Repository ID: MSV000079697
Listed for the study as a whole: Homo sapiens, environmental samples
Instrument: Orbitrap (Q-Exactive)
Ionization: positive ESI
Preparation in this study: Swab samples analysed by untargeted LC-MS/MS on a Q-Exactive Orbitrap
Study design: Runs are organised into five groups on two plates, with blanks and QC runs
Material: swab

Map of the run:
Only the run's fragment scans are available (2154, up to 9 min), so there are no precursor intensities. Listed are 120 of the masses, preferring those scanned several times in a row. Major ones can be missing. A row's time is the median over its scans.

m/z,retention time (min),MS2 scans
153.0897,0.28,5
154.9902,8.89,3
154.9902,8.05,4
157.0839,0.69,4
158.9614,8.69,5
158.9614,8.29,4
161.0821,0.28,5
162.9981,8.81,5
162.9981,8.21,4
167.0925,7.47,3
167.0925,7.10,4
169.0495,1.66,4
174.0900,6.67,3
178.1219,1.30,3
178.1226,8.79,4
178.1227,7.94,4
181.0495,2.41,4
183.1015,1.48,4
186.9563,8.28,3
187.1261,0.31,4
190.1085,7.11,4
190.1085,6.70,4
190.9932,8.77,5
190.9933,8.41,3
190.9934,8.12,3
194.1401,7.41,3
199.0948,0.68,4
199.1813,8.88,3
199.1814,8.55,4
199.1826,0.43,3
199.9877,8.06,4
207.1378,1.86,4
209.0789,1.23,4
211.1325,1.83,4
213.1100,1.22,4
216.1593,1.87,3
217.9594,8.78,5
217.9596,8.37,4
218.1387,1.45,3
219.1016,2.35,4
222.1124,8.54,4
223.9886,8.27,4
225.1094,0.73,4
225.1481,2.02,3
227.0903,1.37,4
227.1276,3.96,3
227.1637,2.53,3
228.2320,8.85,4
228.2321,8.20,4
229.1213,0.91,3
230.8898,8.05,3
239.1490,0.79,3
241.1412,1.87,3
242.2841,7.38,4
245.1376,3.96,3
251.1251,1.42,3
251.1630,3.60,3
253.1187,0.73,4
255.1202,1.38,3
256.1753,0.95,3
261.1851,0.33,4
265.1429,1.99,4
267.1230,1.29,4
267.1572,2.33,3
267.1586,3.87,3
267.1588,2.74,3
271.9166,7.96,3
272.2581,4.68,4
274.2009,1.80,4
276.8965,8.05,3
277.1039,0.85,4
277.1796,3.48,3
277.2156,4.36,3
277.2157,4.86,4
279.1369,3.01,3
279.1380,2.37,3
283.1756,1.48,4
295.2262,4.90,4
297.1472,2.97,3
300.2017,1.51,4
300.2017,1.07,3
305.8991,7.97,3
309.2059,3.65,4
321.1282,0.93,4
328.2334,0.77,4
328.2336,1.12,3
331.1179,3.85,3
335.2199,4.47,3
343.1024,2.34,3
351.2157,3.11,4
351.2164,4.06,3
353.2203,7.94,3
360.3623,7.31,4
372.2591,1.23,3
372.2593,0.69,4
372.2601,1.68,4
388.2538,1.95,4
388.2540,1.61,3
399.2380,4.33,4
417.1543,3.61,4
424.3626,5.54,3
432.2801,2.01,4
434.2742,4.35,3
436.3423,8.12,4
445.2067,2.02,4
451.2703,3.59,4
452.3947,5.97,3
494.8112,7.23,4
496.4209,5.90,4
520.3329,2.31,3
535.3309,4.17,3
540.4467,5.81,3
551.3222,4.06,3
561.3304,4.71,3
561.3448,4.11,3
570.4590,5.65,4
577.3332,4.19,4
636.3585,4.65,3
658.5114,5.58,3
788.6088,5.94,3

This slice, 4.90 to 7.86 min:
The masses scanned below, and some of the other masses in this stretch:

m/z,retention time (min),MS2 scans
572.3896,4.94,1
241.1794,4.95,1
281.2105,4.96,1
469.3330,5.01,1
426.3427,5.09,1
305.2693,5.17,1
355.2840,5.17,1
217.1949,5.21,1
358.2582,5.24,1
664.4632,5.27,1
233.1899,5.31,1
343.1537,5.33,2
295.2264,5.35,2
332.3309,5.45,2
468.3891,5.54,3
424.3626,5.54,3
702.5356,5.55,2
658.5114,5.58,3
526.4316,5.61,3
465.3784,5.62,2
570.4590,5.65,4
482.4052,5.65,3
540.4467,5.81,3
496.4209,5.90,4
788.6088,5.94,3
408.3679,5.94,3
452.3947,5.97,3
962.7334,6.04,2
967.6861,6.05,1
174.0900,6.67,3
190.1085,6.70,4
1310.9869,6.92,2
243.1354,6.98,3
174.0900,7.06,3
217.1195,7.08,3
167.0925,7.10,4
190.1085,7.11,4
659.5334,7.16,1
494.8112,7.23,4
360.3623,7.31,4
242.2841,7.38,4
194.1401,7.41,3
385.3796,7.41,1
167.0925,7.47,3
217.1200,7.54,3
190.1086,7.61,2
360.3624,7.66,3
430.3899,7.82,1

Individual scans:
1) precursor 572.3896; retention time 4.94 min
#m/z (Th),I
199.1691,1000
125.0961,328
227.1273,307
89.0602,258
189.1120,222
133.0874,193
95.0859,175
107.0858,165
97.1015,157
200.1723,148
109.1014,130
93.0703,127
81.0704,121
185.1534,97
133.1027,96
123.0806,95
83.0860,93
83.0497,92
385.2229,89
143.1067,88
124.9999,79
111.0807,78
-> By mass alone: 143.1067 C8H15O2+, 111.0807 C7H11O+, 109.1014 C8H13+, 107.0858 C8H11+, 97.1015 C7H13+, 95.0859 C7H11+, 93.0703 C7H9+, 89.0602 C4H9O2+, 83.0860 C6H11+, 83.0497 C5H7O+, 81.0704 C6H9+. Possible markers: 89.0602 (polyethylene glycol unit). Candidate ion formulas, none certain: C29H54N3O8+, score 0.17.

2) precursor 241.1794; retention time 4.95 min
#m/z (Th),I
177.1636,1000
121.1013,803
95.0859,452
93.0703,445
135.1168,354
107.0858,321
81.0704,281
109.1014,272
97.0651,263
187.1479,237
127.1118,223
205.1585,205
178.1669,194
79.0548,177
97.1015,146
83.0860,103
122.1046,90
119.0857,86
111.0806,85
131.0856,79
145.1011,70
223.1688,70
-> Composition C14H25O3+; not identified further. Estimated probability 0.99.
Peak formulas, by exact mass:
79.0548 C6H7+ (C8H18O3 lost)
81.0704 C6H9+ (C8H16O3 lost)
83.0860 C6H11+ (C8H14O3 lost)
93.0703 C7H9+ (C7H16O3 lost)
95.0859 C7H11+ (C7H14O3 lost)
97.0651 C6H9O+ (C8H16O2 lost)
97.1015 C7H13+ (C7H12O3 lost)
107.0858 C8H11+ (C6H14O3 lost)
109.1014 C8H13+ (C6H12O3 lost)
111.0806 C7H11O+ (C7H14O2 lost)
119.0857 C9H11+
127.1118 C8H15O+ (C6H10O2 lost)
131.0856 C10H11+
135.1168 C10H15+ (C4H10O3 lost)
145.1011 C11H13+
177.1636 C13H21+ (CH2O2 + H2O lost)
187.1479 C14H19+ (3 H2O lost)
205.1585 C14H21O+ (2 H2O lost)
223.1688 C14H23O2+ (H2O lost)

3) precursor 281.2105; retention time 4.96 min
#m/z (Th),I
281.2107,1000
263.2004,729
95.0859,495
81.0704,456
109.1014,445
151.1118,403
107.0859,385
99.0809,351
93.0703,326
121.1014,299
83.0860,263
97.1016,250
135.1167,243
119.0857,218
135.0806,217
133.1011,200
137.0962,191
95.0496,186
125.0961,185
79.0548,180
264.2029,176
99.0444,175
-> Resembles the [M+H-2H2O]+ spectrum of FA 18:2;O3 (m/z 293.2111); the precursor differs by -C. That gives C17H29O3+. The formula is firmer than the structure.
Peak formulas, by exact mass:
79.0548 C6H7+
81.0704 C6H9+
83.0860 C6H11+ (C11H18O3 lost)
93.0703 C7H9+ (C10H20O3 lost)
95.0496 C6H7O+ (C11H22O2 lost)
95.0859 C7H11+ (C10H18O3 lost)
97.1016 C7H13+ (C10H16O3 lost)
107.0859 C8H11+ (C9H18O3 lost)
109.1014 C8H13+ (C9H16O3 lost)
119.0857 C9H11+ (C8H18O3 lost)
133.1011 C10H13+ (C7H16O3 lost)
135.1167 C10H15+ (C7H14O3 lost)
137.0962 C9H13O+ (C8H16O2 lost)
151.1118 C10H15O+ (C7H14O2 lost)
263.2004 C17H27O2+ (H2O lost)
281.2107 C17H29O3+ precursor

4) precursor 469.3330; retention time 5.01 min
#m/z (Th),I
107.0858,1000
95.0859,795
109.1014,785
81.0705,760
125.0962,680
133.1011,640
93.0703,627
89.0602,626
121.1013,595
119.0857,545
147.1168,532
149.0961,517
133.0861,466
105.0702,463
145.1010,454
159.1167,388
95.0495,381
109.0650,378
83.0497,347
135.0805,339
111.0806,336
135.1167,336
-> Ion formula probably C30H45O4+. Estimated probability 0.78.
Peak formulas, by exact mass:
81.0705 C6H9+
83.0497 C5H7O+
93.0703 C7H9+
95.0495 C6H7O+
95.0859 C7H11+
105.0702 C8H9+
107.0858 C8H11+
109.0650 C7H9O+
109.1014 C8H13+
111.0806 C7H11O+
119.0857 C9H11+
133.1011 C10H13+
135.1167 C10H15+
145.1010 C11H13+
147.1168 C11H15+
149.0961 C10H13O+
159.1167 C12H15+

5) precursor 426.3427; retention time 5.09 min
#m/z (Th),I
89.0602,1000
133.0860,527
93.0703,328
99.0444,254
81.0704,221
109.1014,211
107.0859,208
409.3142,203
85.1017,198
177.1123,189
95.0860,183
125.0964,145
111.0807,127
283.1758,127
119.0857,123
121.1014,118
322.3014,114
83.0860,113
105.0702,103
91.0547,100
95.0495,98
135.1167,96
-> Ion C21H48NO7+, likely [M+NH4]+ of C21H44O7; structure open. Estimated probability 0.96. Class: Organooxygen compounds.
Peak formulas, by exact mass:
81.0704 C6H9+
83.0860 C6H11+
85.1017 C6H13+
89.0602 C4H9O2+
91.0547 C7H7+
93.0703 C7H9+
95.0495 C6H7O+
95.0860 C7H11+
99.0444 C5H7O2+
105.0702 C8H9+
107.0859 C8H11+
109.1014 C8H13+
111.0807 C7H11O+
119.0857 C9H11+
133.0860 C6H13O3+
135.1167 C10H15+
177.1123 C8H17O4+
283.1758 C12H27O7+ (C9H21N lost)
409.3142 C21H45O7+ (NH3 lost)
Chance of each structure for C21H44O7 [M+NH4]+:
CCCCCCCCCOCCOCCOCCOCCOCCOCCO: 0.49
other: 0.51

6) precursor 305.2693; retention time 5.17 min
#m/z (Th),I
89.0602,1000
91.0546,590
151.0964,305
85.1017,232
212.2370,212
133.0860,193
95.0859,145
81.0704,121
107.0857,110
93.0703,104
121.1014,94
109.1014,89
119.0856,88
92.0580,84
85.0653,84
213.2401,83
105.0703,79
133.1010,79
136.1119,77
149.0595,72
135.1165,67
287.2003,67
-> Ion C17H37O4+, likely [M+H]+ of C17H36O4; structure open. Estimated probability 0.99. Class: Organooxygen compounds.
Peak formulas, by exact mass:
81.0704 C6H9+
85.0653 C5H9O+
85.1017 C6H13+
91.0546 C7H7+
93.0703 C7H9+
95.0859 C7H11+
105.0703 C8H9+
107.0857 C8H11+
109.1014 C8H13+
119.0856 C9H11+
133.1010 C10H13+
135.1165 C10H15+
151.0964 C6H15O4+ (C11H22 lost)
Chance of each structure for C17H36O4 [M+H]+:
2-[2-(2-undecoxyethoxy)ethoxy]ethanol, CCCCCCCCCCCOCCOCCOCCO: 0.47
other: 0.53

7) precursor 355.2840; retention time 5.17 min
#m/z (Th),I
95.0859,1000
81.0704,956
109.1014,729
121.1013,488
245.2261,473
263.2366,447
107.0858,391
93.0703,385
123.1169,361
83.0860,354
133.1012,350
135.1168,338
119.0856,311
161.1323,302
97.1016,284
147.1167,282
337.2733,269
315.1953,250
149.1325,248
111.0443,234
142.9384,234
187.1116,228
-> Composition C21H39O4+; not identified further. Estimated probability 1.00.
Peak formulas, by exact mass:
81.0704 C6H9+
83.0860 C6H11+
93.0703 C7H9+
95.0859 C7H11+
97.1016 C7H13+
107.0858 C8H11+
109.1014 C8H13+
111.0443 C6H7O2+
119.0856 C9H11+
123.1169 C9H15+
133.1012 C10H13+
135.1168 C10H15+
147.1167 C11H15+
149.1325 C11H17+
161.1323 C12H17+
187.1116 C13H15O+
245.2261 C18H29+
263.2366 C18H31O+ (C3H8O3 lost)
337.2733 C21H37O3+ (H2O lost)

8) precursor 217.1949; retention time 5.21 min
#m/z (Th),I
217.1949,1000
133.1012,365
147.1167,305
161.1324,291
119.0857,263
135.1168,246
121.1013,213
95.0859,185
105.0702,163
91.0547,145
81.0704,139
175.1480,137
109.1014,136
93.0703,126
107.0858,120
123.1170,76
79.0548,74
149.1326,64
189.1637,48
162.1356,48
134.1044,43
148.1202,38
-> Composition C16H25+; not identified further. Estimated probability 1.00.
Peak formulas, by exact mass:
79.0548 C6H7+ (C10H18 lost)
81.0704 C6H9+ (C10H16 lost)
91.0547 C7H7+ (C9H18 lost)
93.0703 C7H9+ (C9H16 lost)
95.0859 C7H11+ (C9H14 lost)
105.0702 C8H9+ (C8H16 lost)
107.0858 C8H11+ (C8H14 lost)
109.1014 C8H13+ (C8H12 lost)
119.0857 C9H11+ (C7H14 lost)
123.1170 C9H15+ (C7H10 lost)
133.1012 C10H13+ (C6H12 lost)
135.1168 C10H15+ (C6H10 lost)
147.1167 C11H15+ (C5H10 lost)
149.1326 C11H17+ (C5H8 lost)
161.1324 C12H17+ (C4H8 lost)
175.1480 C13H19+ (C3H6 lost)
189.1637 C14H21+ (C2H4 lost)
217.1949 C16H25+ precursor

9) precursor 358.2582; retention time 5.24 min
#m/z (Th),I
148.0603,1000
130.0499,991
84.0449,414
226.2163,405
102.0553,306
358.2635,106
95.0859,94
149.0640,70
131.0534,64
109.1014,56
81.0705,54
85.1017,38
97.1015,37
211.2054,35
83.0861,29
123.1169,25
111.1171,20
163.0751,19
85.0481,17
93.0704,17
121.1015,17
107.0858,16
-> C19H35NO5, [M+H]+, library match (level 2). SMILES O=C(CCCCCCCCCCCCC)NC(CCC(=O)O)C(=O)O Chain isomers are possible.
Peak formulas, by exact mass:
81.0705 C6H9+
83.0861 C6H11+
84.0449 C4H6NO+
85.1017 C6H13+
95.0859 C7H11+
97.1015 C7H13+
102.0553 C4H8NO2+
109.1014 C8H13+
111.1171 C8H15+
123.1169 C9H15+
130.0499 C5H8NO3+
148.0603 C5H10NO4+
211.2054 C14H27O+ (C5H9NO4 lost)

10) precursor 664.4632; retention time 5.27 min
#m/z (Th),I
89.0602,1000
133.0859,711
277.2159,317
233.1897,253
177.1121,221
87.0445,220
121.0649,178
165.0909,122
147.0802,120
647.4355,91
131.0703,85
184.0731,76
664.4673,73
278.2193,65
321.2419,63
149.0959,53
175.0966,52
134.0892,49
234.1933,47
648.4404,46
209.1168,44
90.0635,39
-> Ion C34H66NO11+, likely [M+NH4]+ of C34H62O11; structure open. Estimated probability 0.97.
Peak formulas, by exact mass:
87.0445 C4H7O2+
89.0602 C4H9O2+
121.0649 C8H9O+
131.0703 C6H11O3+
133.0859 C6H13O3+
147.0802 C10H11O+
149.0959 C10H13O+
165.0909 C10H13O2+
175.0966 C8H15O4+
177.1121 C8H17O4+
209.1168 C12H17O3+
233.1897 C16H25O+
277.2159 C18H29O2+
321.2419 C20H33O3+
647.4355 C34H63O11+ (NH3 lost)
664.4673 C34H66NO11+ precursor
Chance of each structure for C34H62O11 [M+NH4]+:
Oxtoxynol-10, CC(C)(C)CC(C)(C)c1ccc(OCCOCCOCCOCCOCCOCCOCCOCCOCCOCCO)cc1: 0.48
CCCCCCCCc1ccc(OCCOCCOCCOCCOCCOCCOCCOCCOCCOCCO)cc1: 0.10
other: 0.42

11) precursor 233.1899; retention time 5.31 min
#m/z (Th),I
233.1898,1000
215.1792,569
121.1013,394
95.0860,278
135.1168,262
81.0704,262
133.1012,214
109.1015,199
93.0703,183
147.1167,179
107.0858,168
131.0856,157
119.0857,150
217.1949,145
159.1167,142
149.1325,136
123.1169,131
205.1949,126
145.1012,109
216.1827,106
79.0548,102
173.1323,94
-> Composition C16H25O+; not identified further. Estimated probability 1.00.
Peak formulas, by exact mass:
79.0548 C6H7+ (C10H18O lost)
81.0704 C6H9+ (C10H16O lost)
93.0703 C7H9+ (C9H16O lost)
95.0860 C7H11+ (C9H14O lost)
107.0858 C8H11+ (C8H14O lost)
109.1015 C8H13+ (C8H12O lost)
119.0857 C9H11+ (C7H14O lost)
123.1169 C9H15+ (C7H10O lost)
131.0856 C10H11+ (C6H14O lost)
133.1012 C10H13+ (C6H12O lost)
135.1168 C10H15+ (C6H10O lost)
145.1012 C11H13+ (C5H12O lost)
147.1167 C11H15+ (C5H10O lost)
149.1325 C11H17+ (C5H8O lost)
159.1167 C12H15+ (C4H10O lost)
173.1323 C13H17+ (C3H8O lost)
205.1949 C15H25+ (CO lost)
215.1792 C16H23+ (H2O lost)
233.1898 C16H25O+ precursor

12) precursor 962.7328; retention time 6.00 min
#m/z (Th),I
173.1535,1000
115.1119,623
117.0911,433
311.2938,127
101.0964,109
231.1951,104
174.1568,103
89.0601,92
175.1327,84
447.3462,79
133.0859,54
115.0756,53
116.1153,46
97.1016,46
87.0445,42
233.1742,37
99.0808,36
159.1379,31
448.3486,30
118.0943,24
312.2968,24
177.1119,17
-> Ion formula probably C49H104NO16+. Estimated probability 0.50.
Peak formulas, by exact mass:
87.0445 C4H7O2+
89.0601 C4H9O2+
97.1016 C7H13+
101.0964 C6H13O+
115.0756 C6H11O2+
115.1119 C7H15O+
117.0911 C6H13O2+
133.0859 C6H13O3+
173.1535 C10H21O2+
175.1327 C9H19O3+
231.1951 C13H27O3+
311.2938 C20H39O2+
447.3462 C28H47O4+
Chance of each structure for C49H100O16 [M+NH4]+:
CCCCOCC(C)OCC(C)OCC(C)OCC(C)OCC(C)OCC(C)OCC(C)OCC(C)OCC(C)OCC(C)OCC(C)OCC(C)OCC(C)OCC(C)OCC(C)O (in silico): 0.13
other: 0.87

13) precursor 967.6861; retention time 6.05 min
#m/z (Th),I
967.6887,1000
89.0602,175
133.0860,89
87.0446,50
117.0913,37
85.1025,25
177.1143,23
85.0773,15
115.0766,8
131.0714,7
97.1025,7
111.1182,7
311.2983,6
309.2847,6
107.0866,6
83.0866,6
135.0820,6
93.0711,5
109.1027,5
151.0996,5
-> Ion formula probably C49H100NaO16+. This ion alone may not settle the call. Estimated probability 0.68.
Peak formulas, by exact mass:
87.0446 C4H7O2+
89.0602 C4H9O2+
117.0913 C6H13O2+
133.0860 C6H13O3+
967.6887 C49H100NaO16+ precursor

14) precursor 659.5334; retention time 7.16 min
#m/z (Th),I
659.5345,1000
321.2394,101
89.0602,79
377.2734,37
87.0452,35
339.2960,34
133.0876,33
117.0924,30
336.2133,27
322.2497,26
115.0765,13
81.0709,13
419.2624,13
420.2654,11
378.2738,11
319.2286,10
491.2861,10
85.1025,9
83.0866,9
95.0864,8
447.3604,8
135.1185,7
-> By mass alone: 95.0864 C7H11+, 89.0602 C4H9O2+. Possible markers: 89.0602 (polyethylene glycol unit).

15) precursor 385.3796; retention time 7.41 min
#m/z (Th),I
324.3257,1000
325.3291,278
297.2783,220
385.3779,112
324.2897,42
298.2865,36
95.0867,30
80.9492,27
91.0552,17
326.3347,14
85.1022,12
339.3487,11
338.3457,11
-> Ion C23H49N2O2+, likely [M+H]+ of C23H48N2O2; structure open. Estimated probability 0.71.
Peak formulas, by exact mass:
297.2783 C19H37O2+ (C4H12N2 lost)
324.3257 C21H42NO+ (C2H7NO lost)
385.3779 C23H49N2O2+ precursor
Chance of each structure for C23H48N2O2 [M+H]+:
N,N-dimethyl-3-(octadecanoylamino)propan-1-amine oxide, CCCCCCCCCCCCCCCCCC(=O)NCCC[N+](C)(C)[O-]: 0.49
other: 0.51

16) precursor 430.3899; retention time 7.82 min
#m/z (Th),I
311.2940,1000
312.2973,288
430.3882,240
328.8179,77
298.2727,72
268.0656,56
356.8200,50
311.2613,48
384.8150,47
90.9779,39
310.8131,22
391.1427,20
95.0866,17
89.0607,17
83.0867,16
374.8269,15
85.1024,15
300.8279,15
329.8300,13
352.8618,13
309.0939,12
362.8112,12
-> Candidate ion formulas, none certain: C25H52NO4+, score 0.20.

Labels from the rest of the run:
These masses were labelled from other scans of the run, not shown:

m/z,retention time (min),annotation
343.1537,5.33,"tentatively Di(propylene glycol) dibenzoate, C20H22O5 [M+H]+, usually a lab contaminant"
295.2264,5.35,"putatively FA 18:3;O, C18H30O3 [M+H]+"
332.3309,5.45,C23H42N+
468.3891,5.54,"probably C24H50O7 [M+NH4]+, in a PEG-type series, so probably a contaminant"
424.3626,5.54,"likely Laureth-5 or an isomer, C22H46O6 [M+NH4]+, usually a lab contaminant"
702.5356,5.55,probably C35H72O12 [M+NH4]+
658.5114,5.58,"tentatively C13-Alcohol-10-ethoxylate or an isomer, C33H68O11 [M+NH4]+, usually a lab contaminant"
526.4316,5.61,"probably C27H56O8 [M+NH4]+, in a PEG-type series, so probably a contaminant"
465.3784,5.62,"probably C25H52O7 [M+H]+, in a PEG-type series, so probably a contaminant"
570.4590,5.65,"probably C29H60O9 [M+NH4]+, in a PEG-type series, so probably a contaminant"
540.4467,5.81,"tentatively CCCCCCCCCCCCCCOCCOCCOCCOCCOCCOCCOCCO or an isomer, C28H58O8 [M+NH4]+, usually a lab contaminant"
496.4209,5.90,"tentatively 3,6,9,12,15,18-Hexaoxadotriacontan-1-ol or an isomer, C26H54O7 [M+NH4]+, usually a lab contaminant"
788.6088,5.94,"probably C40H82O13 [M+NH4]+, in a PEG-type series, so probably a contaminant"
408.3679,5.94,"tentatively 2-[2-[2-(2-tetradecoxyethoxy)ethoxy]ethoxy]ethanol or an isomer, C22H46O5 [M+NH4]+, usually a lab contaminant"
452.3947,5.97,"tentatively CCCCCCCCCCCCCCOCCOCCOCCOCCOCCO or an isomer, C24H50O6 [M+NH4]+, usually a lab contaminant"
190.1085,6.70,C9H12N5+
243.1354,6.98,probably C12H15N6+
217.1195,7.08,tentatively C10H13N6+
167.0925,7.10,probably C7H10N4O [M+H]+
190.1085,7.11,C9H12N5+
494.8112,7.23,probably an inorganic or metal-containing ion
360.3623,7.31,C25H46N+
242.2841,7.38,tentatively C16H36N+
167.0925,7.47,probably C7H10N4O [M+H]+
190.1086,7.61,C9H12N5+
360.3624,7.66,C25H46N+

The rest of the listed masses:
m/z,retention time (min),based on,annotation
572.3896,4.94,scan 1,unassigned
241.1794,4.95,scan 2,C14H25O3+
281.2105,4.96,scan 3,C17H29O3+
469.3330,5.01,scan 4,tentatively C30H45O4+
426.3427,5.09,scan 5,probably C21H44O7 [M+NH4]+
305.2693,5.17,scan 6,probably C17H36O4 [M+H]+
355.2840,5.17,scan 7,C21H39O4+
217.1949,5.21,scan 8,C16H25+
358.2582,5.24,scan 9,"putatively CCCCCCCCCCCCCC(=O)NC(CCC(=O)O)C(=O)O or an isomer, C19H35NO5 [M+H]+"
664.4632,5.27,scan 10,"probably C34H62O11 [M+NH4]+, in a PEG-type series, so probably a contaminant"
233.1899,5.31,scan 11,C16H25O+
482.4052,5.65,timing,"probably [M+NH4]+ of the molecule that gives 465.3784 (C25H52O7), in a PEG-type series, so probably a contaminant"
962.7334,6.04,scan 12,tentatively C49H104NO16+
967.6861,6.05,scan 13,tentatively C49H100NaO16+
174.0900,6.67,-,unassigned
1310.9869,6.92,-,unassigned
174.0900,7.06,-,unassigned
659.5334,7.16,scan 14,unassigned
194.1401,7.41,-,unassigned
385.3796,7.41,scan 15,probably C23H48N2O2 [M+H]+
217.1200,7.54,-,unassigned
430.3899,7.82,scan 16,unassigned

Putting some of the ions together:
- At 5.62 min, 2 masses probably come from one molecule, C25H52O7, in a PEG-type series, so probably a contaminant: 465.3784 [M+H]+ and 482.4052 [M+NH4]+.